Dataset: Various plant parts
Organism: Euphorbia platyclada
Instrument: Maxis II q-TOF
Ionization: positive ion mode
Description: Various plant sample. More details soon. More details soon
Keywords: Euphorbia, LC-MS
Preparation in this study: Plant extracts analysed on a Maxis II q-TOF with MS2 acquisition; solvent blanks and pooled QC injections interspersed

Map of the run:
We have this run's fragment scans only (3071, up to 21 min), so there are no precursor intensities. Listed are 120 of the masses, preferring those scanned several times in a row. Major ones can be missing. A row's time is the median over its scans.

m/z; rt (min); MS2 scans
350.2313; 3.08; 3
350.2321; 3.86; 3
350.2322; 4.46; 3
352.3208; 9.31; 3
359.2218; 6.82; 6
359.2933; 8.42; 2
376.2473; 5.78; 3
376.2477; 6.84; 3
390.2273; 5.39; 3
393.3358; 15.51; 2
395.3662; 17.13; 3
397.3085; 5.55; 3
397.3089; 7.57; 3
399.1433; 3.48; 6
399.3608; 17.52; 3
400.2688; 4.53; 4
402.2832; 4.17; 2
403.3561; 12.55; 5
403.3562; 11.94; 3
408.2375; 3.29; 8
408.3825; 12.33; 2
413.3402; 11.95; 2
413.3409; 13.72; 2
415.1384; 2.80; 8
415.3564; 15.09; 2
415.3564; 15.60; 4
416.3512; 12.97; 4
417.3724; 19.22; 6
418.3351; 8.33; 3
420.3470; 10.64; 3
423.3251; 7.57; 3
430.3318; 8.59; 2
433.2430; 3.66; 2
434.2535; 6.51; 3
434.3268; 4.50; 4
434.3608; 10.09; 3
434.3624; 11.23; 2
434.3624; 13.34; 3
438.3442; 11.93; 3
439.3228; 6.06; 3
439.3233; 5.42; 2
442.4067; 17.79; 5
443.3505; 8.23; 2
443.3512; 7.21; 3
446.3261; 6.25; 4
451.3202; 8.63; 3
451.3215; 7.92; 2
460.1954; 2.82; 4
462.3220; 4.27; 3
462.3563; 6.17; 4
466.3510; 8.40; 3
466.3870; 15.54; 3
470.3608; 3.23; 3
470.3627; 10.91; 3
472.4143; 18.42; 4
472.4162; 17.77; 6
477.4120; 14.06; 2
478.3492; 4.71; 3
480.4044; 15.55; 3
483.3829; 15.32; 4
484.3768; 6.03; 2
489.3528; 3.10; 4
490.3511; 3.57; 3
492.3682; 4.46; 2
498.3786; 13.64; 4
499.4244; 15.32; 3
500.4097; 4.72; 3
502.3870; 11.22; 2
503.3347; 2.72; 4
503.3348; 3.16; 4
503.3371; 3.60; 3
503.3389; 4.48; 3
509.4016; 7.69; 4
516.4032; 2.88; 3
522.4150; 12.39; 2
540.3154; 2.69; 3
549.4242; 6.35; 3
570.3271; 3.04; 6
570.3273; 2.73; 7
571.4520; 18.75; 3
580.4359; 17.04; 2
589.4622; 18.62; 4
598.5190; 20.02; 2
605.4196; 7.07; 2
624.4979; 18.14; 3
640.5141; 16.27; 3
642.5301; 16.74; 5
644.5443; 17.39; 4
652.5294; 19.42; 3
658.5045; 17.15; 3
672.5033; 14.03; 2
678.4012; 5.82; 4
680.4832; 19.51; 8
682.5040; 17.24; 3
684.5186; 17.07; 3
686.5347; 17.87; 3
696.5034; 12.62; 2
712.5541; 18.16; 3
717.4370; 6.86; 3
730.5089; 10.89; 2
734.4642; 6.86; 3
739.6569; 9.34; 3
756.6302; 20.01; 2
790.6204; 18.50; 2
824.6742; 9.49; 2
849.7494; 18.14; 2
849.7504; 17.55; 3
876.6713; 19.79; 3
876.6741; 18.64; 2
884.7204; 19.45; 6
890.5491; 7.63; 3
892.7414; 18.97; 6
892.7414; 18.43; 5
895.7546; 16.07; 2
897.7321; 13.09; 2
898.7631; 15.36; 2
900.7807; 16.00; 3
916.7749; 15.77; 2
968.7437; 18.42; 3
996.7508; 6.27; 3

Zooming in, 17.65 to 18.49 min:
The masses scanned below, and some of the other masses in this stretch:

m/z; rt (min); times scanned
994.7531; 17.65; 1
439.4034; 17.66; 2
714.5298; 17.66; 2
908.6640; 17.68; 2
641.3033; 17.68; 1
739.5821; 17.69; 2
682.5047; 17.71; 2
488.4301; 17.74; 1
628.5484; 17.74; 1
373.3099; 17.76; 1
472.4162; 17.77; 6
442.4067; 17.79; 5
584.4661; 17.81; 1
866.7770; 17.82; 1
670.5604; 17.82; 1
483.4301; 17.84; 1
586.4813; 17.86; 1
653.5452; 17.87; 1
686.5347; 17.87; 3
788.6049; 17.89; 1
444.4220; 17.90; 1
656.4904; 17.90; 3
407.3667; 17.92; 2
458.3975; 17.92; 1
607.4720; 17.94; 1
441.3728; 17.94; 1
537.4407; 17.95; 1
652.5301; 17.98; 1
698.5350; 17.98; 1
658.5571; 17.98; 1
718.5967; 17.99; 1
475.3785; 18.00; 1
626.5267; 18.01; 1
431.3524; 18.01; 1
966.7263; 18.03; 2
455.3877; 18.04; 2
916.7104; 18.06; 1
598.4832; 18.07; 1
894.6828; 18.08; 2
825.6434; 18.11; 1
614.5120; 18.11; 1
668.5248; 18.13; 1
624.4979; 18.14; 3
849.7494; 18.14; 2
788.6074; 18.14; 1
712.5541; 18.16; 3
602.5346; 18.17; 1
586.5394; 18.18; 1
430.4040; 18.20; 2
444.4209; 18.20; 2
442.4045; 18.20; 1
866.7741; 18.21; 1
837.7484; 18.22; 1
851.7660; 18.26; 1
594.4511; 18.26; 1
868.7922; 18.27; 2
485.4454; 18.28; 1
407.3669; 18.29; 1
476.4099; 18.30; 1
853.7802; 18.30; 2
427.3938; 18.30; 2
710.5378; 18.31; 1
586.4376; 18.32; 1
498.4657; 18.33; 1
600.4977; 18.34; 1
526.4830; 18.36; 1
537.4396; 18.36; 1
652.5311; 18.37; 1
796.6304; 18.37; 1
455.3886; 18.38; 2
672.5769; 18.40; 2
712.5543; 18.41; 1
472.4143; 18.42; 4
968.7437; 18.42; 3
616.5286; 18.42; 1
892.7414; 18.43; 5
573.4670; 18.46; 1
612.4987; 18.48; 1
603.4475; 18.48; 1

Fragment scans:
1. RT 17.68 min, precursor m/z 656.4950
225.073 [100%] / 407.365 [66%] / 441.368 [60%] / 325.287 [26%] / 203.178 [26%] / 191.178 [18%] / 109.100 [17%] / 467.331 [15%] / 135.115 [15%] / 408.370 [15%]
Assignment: Ion formula probably C40H66NO6+. Estimated probability 0.75.
Assigned peaks: 467.331 C27H47O6+ | 441.368 C30H49O2+ | 407.365 C30H47+ | 325.287 C24H37+ | 225.073 C11H13O5+ | 135.115 C10H15+ | 109.100 C8H13+

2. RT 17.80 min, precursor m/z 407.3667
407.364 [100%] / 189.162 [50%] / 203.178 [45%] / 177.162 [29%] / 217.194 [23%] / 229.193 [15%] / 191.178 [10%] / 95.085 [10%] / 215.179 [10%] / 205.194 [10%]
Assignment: The ion is C30H47+. Estimated probability 0.96.
Assigned peaks: 407.364 precursor | 229.193 C17H25+ | 215.179 C16H23+ | 95.085 C7H11+
Ranked candidates for C30H50O2 [M+H-2H2O]+: Betulin, C=C(C)C1CCC2(CO)CCC3(C)C(CCC4C5(C)CCC(O)C(C)(C)C5CCC43C)C12 0.13 | other 0.87

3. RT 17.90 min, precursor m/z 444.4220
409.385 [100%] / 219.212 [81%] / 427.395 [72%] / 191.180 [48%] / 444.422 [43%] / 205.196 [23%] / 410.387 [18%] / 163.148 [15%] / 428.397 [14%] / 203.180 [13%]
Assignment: The ion is C30H54NO+. A better scan would help confirm this. Estimated probability 0.95.
Assigned peaks: 444.422 precursor | 427.395 C30H51O+ | 409.385 C30H49+ | 219.212 C16H27+ | 163.148 C12H19+
Ranked candidates for C30H50O [M+NH4]+: beta-amyrin, CC1(C)CCC2(C)CCC3(C)C(=CCC4C5(C)CCC(O)C(C)(C)C5CCC43C)C2C1 0.18 | CC(C)C1=C2CCC3(C)C(CCC4C5(C)CCC(O)C(C)(C)C5CCC43C)C2(C)CC1 0.03 | other 0.79

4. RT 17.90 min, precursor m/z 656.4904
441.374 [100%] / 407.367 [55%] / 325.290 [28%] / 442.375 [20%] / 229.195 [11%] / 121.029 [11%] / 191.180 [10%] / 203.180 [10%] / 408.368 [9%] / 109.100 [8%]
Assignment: Ion formula probably C40H66NO6+. Estimated probability 0.75.
Assigned peaks: 441.374 C30H49O2+ | 407.367 C30H47+ | 325.290 C24H37+ | 229.195 C17H25+ | 121.029 C7H5O2+ | 109.100 C8H13+

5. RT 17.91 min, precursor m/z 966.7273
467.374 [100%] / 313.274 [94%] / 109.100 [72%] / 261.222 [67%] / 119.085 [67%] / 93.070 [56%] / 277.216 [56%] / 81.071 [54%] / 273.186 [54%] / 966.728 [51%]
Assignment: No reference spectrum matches. No confident formula. By mass alone: 81.071 C6H9+.

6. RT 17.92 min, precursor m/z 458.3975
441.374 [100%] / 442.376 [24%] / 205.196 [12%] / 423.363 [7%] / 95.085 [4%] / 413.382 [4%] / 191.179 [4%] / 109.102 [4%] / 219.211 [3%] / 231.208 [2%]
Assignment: C30H52NO2+; most likely C30H48O2 as [M+NH4]+. No structure assigned. Estimated probability 0.93.
Assigned peaks: 441.374 C30H49O2+ | 423.363 C30H47O+ | 95.085 C7H11+
Ranked candidates for C30H48O2 [M+NH4]+: Roburic acid, C=C(C)C1CCC2(C)C(CC=C3C4C(C)C(C)CCC4(C)CCC32C)C1(C)CCC(=O)O 0.05 | CC1CCC2(C)CCC3(C)C(=CCC4C5(C)CCC(=O)OC(C)(C)C5CCC43C)C2C1C 0.05 | other 0.90

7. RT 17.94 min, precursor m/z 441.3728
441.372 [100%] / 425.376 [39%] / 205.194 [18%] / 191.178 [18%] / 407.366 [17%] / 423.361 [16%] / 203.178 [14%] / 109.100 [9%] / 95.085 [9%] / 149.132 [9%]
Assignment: The ion is C30H49O2+. Estimated probability 1.00.
Assigned peaks: 441.372 precursor | 423.361 C30H47O+ | 109.100 C8H13+ | 95.085 C7H11+

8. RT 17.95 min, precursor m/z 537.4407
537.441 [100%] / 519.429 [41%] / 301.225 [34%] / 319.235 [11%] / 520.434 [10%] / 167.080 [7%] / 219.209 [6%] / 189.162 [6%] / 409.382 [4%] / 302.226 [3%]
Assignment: Ion formula probably C35H57N2O2+. Estimated probability 0.56.
Assigned peaks: 537.441 precursor | 519.429 C35H55N2O+ | 319.235 C19H31N2O2+ | 301.225 C19H29N2O+ | 167.080 C8H11N2O2+

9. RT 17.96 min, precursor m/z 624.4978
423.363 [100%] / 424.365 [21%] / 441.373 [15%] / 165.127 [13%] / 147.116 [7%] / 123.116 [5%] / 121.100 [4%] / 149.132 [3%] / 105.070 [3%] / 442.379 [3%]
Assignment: C40H66NO4+; most likely C40H62O4 as [M+NH4]+. No structure assigned. Estimated probability 0.79.
Assigned peaks: 441.373 C30H49O2+ | 423.363 C30H47O+ | 165.127 C11H17O+ | 147.116 C11H15+ | 123.116 C9H15+

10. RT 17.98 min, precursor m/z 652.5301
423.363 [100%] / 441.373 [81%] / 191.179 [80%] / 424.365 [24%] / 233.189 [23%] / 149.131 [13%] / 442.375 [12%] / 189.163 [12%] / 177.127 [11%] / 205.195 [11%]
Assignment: Ion formula probably C42H70NO4+. Estimated probability 0.57.
Assigned peaks: 441.373 C30H49O2+ | 423.363 C30H47O+ | 233.189 C16H25O+ | 177.127 C12H17O+

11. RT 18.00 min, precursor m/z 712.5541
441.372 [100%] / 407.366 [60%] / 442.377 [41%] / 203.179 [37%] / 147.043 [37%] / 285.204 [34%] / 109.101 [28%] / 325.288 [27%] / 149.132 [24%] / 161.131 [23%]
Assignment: Ion formula probably C44H74NO6+. Estimated probability 0.80.
Assigned peaks: 441.372 C30H49O2+ | 407.366 C30H47+ | 325.288 C24H37+ | 285.204 C16H29O4+ | 147.043 C9H7O2+ | 109.101 C8H13+

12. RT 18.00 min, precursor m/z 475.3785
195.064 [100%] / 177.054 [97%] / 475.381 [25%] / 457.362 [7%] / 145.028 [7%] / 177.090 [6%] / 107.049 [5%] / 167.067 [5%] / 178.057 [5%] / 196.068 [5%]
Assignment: [M+H]+ of C30H50O4; a weak lead is icosyl (E)-3-(4-hydroxy-3-methoxyphenyl)prop-2-enoate, CCCCCCCCCCCCCCCCCCCCOC(=O)C=Cc1ccc(O)c(OC)c1 or something close to it. Estimated probability 0.62. Class: Cinnamic acids and derivatives.
Assigned peaks: 475.381 precursor | 457.362 C30H49O3+ | 195.064 C10H11O4+ | 177.090 C11H13O2+ | 177.054 C10H9O3+ | 145.028 C9H5O2+ | 107.049 C7H7O+

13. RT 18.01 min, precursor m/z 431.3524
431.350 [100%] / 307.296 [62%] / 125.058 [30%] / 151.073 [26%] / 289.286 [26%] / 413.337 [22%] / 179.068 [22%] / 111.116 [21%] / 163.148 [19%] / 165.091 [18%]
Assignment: Ion formula probably C28H47O3+. Estimated probability 0.84.
Assigned peaks: 431.350 precursor | 413.337 C28H45O2+ | 307.296 C21H39O+ | 289.286 C21H37+ | 179.068 C10H11O3+ | 165.091 C10H13O2+ | 163.148 C12H19+ | 125.058 C7H9O2+ | 111.116 C8H15+

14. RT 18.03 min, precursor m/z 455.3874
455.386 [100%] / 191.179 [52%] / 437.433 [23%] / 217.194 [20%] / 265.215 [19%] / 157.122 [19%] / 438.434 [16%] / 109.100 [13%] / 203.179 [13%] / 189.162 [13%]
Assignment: The ion is C31H51O2+. Estimated probability 0.99.
Assigned peaks: 455.386 precursor | 265.215 C17H29O2+ | 157.122 C9H17O2+ | 109.100 C8H13+

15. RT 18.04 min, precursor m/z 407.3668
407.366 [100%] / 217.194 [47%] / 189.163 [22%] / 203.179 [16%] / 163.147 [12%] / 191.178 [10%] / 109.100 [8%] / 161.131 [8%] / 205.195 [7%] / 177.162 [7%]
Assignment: The ion is C30H47+. Estimated probability 0.96.
Assigned peaks: 407.366 precursor | 163.147 C12H19+ | 109.100 C8H13+
Ranked candidates for C30H50O2 [M+H-2H2O]+: Betulin, C=C(C)C1CCC2(CO)CCC3(C)C(CCC4C5(C)CCC(O)C(C)(C)C5CCC43C)C12 0.13 | other 0.87

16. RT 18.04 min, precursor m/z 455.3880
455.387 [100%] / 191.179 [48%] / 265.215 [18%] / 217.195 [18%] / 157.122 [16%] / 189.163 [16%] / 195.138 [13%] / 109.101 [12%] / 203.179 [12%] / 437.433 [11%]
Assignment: The ion is C31H51O2+. Estimated probability 0.99.
Assigned peaks: 455.387 precursor | 265.215 C17H29O2+ | 195.138 C12H19O2+ | 157.122 C9H17O2+ | 109.101 C8H13+

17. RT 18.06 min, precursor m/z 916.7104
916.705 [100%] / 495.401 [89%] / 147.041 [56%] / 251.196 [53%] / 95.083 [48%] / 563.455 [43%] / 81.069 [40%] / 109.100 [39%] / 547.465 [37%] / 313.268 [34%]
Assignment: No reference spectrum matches. No confident formula.

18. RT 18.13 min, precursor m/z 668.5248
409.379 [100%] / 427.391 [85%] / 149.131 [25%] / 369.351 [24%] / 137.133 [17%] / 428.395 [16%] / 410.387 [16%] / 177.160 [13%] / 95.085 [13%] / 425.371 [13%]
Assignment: Ion formula probably C42H70NO5+. Estimated probability 0.77.
Assigned peaks: 427.391 C30H51O+ | 409.379 C30H49+ | 369.351 C27H45+ | 95.085 C7H11+

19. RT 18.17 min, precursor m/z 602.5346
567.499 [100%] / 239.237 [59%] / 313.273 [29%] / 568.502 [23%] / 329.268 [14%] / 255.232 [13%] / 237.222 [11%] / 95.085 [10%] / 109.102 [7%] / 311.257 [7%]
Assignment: Ion formula probably C35H72NO6+.
Assigned peaks: 567.499 C35H67O5+ | 329.268 C19H37O4+ | 313.273 C19H37O3+ | 311.257 C19H35O3+ | 255.232 C16H31O2+ | 239.237 C16H31O+ | 237.222 C16H29O+ | 109.102 C8H13+ | 95.085 C7H11+

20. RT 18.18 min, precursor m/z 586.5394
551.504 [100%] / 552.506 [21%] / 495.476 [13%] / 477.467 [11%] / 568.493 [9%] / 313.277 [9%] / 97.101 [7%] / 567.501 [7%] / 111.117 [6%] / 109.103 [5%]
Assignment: Ion formula probably C35H72NO5+.
Assigned peaks: 551.504 C35H67O4+ | 495.476 C32H63O3+ | 477.467 C32H61O2+ | 111.117 C8H15+ | 109.103 C8H13+ | 97.101 C7H13+

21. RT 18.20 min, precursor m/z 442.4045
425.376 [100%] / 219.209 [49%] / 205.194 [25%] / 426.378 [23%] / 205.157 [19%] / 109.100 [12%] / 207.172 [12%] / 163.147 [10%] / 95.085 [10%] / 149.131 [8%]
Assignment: C30H52NO+; most likely C30H48O as [M+NH4]+. No structure assigned. Estimated probability 0.92.
Assigned peaks: 425.376 C30H49O+ | 219.209 C16H27+ | 207.172 C14H23O+ | 205.157 C14H21O+ | 163.147 C12H19+ | 109.100 C8H13+ | 95.085 C7H11+

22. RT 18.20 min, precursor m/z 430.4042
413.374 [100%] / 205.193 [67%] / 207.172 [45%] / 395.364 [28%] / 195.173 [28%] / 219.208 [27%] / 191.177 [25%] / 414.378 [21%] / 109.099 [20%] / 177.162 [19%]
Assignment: C29H52NO+; most likely C29H48O as [M+NH4]+. No structure assigned. Estimated probability 0.85.
Assigned peaks: 413.374 C29H49O+ | 395.364 C29H47+ | 219.208 C16H27+ | 207.172 C14H23O+ | 195.173 C13H23O+ | 109.099 C8H13+

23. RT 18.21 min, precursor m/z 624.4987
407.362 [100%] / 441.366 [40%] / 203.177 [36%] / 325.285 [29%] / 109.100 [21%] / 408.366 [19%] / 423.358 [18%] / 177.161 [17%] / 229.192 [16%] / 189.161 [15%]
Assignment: C40H66NO4+; most likely C40H62O4 as [M+NH4]+. No structure assigned. Estimated probability 0.86.
Assigned peaks: 423.358 C30H47O+ | 407.362 C30H47+ | 325.285 C24H37+ | 229.192 C17H25+ | 109.100 C8H13+

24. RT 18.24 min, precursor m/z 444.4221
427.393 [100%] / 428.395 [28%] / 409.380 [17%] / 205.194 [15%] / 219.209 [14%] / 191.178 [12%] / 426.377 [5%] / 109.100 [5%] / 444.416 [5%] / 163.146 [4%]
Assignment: The ion is C30H54NO+. A better scan would help confirm this. Estimated probability 0.95.
Assigned peaks: 444.416 precursor | 427.393 C30H51O+ | 409.380 C30H49+ | 219.209 C16H27+ | 163.146 C12H19+ | 109.100 C8H13+
Ranked candidates for C30H50O [M+NH4]+: beta-amyrin, CC1(C)CCC2(C)CCC3(C)C(=CCC4C5(C)CCC(O)C(C)(C)C5CCC43C)C2C1 0.20 | CC(C)C1=C2CCC3(C)C(CCC4C5(C)CCC(O)C(C)(C)C5CCC43C)C2(C)CC1 0.04 | other 0.76

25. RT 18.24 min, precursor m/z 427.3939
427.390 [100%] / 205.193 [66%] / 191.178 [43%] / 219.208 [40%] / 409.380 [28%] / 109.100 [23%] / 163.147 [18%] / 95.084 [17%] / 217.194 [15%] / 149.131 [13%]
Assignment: The ion is C30H51O+. Estimated probability 1.00. Class: Prenol lipids.
Assigned peaks: 427.390 precursor | 409.380 C30H49+ | 219.208 C16H27+ | 163.147 C12H19+ | 109.100 C8H13+ | 95.084 C7H11+

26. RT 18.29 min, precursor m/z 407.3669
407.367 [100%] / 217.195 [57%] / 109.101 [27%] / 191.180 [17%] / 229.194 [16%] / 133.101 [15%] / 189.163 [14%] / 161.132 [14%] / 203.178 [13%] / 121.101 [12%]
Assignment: C30H47+; most likely C30H50O2 as [M+H-2H2O]+. No structure assigned. Estimated probability 0.78.
Assigned peaks: 407.367 precursor | 229.194 C17H25+ | 109.101 C8H13+

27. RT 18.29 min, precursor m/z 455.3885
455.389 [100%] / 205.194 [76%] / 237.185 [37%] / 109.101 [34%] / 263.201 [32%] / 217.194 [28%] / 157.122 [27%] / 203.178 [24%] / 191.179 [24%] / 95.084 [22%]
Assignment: The ion is C31H51O2+. Estimated probability 1.00.
Assigned peaks: 455.389 precursor | 263.201 C17H27O2+ | 237.185 C15H25O2+ | 157.122 C9H17O2+ | 109.101 C8H13+ | 95.084 C7H11+

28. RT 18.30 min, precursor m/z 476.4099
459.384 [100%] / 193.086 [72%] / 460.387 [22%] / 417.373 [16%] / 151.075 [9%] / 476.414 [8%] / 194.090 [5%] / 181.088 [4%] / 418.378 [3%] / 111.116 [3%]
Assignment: C30H54NO3+; most likely C30H50O3 as [M+NH4]+. No structure assigned. Estimated probability 0.96.
Assigned peaks: 476.414 precursor | 459.384 C30H51O3+ | 417.373 C28H49O2+ | 193.086 C11H13O3+ | 151.075 C9H11O2+
Ranked candidates for C30H50O3 [M+NH4]+: CC(=O)Oc1cc2c(c(C)c1C)OC(C)(CCCC(C)CCCC(C)CCCC(C)C)CC2 0.14 | CC(=O)Oc1c(C)cc2c(c1C)CCC(C)(CCCC(C)CCCC(C)CCCC(C)C)O2 0.08 | CC(=O)Oc1cc(C)c2c(c1C)CCC(C)(CCCC(C)CCCC(C)CCCC(C)C)O2 0.07 | COc1c(C)c(C)c2c(c1C=O)CCC(C)(CCCC(C)CCCC(C)CCCC(C)C)O2 0.03 | other 0.68

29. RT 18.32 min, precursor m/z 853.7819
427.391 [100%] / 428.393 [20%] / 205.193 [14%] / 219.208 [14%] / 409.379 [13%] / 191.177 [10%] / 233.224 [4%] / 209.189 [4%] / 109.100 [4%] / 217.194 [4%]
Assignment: The ion is C60H101O2+. Estimated probability 0.93.
Assigned peaks: 427.391 C30H51O+ | 409.379 C30H49+ | 233.224 C17H29+ | 219.208 C16H27+

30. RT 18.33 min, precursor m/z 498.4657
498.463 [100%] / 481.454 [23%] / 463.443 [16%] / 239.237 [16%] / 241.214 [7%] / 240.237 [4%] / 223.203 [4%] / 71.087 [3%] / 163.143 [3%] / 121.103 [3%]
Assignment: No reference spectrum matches. No confident formula. By mass alone: 71.087 C5H11+.

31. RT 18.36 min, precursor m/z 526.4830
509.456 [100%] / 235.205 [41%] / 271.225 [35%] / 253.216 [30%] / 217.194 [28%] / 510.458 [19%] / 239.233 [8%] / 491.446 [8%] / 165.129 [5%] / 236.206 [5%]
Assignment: Ion formula probably C32H64NO4+. Estimated probability 0.82. Class: Fatty Acyls.
Assigned peaks: 509.456 C32H61O4+ | 491.446 C32H59O3+ | 271.225 C16H31O3+ | 253.216 C16H29O2+ | 235.205 C16H27O+ | 165.129 C11H17O+

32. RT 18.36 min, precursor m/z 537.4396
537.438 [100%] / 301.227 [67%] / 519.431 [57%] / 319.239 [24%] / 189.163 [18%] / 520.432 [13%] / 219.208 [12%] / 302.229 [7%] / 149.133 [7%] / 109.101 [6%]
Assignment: Ion formula probably C35H57N2O2+. Estimated probability 0.56.
Assigned peaks: 537.438 precursor | 519.431 C35H55N2O+ | 301.227 C19H29N2O+ | 109.101 C8H13+

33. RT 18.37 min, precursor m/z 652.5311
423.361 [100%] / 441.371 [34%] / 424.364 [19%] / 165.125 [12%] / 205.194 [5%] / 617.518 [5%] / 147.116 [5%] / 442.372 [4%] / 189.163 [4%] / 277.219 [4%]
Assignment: C42H70NO4+; most likely C42H66O4 as [M+NH4]+. No structure assigned. Estimated probability 0.84.
Assigned peaks: 441.371 C30H49O2+ | 423.361 C30H47O+ | 165.125 C11H17O+ | 147.116 C11H15+

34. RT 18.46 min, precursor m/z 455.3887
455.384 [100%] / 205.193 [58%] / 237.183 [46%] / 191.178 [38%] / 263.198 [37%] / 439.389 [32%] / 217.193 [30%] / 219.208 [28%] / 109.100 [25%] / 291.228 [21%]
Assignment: The ion is C31H51O2+. Estimated probability 1.00.
Assigned peaks: 455.384 precursor | 291.228 C19H31O2+ | 263.198 C17H27O2+ | 237.183 C15H25O2+ | 219.208 C16H27+ | 109.100 C8H13+

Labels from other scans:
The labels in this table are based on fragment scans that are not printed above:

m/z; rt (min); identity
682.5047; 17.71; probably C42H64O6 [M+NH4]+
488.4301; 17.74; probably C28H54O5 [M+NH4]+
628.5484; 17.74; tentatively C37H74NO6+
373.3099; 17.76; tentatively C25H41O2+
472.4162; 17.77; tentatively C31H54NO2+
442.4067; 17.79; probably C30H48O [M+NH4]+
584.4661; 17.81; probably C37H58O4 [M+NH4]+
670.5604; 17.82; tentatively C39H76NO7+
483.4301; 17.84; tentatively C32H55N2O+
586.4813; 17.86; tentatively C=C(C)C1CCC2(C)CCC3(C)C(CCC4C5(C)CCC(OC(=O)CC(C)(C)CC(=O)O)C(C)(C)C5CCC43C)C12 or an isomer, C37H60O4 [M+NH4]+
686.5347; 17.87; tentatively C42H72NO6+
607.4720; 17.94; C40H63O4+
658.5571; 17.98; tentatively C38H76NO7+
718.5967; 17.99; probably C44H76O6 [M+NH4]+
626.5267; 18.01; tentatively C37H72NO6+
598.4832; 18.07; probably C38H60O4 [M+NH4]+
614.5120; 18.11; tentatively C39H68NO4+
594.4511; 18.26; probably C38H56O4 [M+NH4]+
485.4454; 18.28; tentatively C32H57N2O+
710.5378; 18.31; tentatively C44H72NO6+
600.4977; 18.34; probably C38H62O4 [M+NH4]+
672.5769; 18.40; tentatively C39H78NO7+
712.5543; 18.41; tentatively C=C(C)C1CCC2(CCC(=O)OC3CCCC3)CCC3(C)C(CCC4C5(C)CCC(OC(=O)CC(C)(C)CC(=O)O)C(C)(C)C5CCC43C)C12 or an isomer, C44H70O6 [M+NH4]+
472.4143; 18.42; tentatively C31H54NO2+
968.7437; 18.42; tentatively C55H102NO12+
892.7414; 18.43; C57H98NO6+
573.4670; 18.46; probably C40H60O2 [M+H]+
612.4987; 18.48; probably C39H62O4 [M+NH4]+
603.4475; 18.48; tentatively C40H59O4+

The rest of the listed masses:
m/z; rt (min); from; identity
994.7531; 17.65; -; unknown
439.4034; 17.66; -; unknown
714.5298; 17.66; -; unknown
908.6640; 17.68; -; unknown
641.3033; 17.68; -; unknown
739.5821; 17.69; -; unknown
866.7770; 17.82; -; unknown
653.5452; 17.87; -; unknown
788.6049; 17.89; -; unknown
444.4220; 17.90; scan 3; probably C30H54NO+
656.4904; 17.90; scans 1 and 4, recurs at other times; tentatively C40H66NO6+ (perhaps background, or a peak's tail)
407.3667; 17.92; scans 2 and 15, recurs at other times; C30H47+ (perhaps background, or a peak's tail)
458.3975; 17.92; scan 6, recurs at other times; probably C30H48O2 [M+NH4]+ (perhaps background, or a peak's tail)
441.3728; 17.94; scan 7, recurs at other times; C30H49O2+ (perhaps background, or a peak's tail)
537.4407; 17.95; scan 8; tentatively C35H57N2O2+
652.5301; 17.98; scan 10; tentatively C42H70NO4+
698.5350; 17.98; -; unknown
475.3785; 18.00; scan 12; tentatively icosyl (E)-3-(4-hydroxy-3-methoxyphenyl)prop-2-enoate or an isomer, C30H50O4 [M+H]+
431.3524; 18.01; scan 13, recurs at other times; tentatively C28H47O3+ (perhaps background, or a peak's tail)
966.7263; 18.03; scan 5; unknown
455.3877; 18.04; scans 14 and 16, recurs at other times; C31H51O2+ (perhaps background, or a peak's tail)
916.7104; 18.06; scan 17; unknown
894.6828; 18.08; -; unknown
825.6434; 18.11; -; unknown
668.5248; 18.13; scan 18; tentatively C42H70NO5+
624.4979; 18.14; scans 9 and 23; probably C40H62O4 [M+NH4]+
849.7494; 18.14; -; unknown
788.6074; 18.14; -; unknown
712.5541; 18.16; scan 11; tentatively C44H74NO6+
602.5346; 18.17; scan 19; tentatively C35H72NO6+
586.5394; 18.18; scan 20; tentatively C35H72NO5+
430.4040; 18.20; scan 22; probably C29H48O [M+NH4]+
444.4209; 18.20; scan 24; probably C30H54NO+
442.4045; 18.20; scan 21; probably C30H48O [M+NH4]+
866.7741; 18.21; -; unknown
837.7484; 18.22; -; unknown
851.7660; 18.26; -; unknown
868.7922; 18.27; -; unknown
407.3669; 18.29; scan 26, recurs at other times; probably C30H50O2 [M+H-2H2O]+ (perhaps background, or a peak's tail)
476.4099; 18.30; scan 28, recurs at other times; probably C30H50O3 [M+NH4]+ (perhaps background, or a peak's tail)
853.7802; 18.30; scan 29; C60H101O2+
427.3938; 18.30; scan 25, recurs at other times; C30H51O+ (perhaps background, or a peak's tail)
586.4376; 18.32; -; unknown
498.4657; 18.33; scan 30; unknown
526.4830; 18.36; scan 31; tentatively C32H64NO4+
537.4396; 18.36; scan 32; tentatively C35H57N2O2+
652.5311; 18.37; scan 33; probably C42H66O4 [M+NH4]+
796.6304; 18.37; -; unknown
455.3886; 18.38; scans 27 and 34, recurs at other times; C31H51O2+ (perhaps background, or a peak's tail)
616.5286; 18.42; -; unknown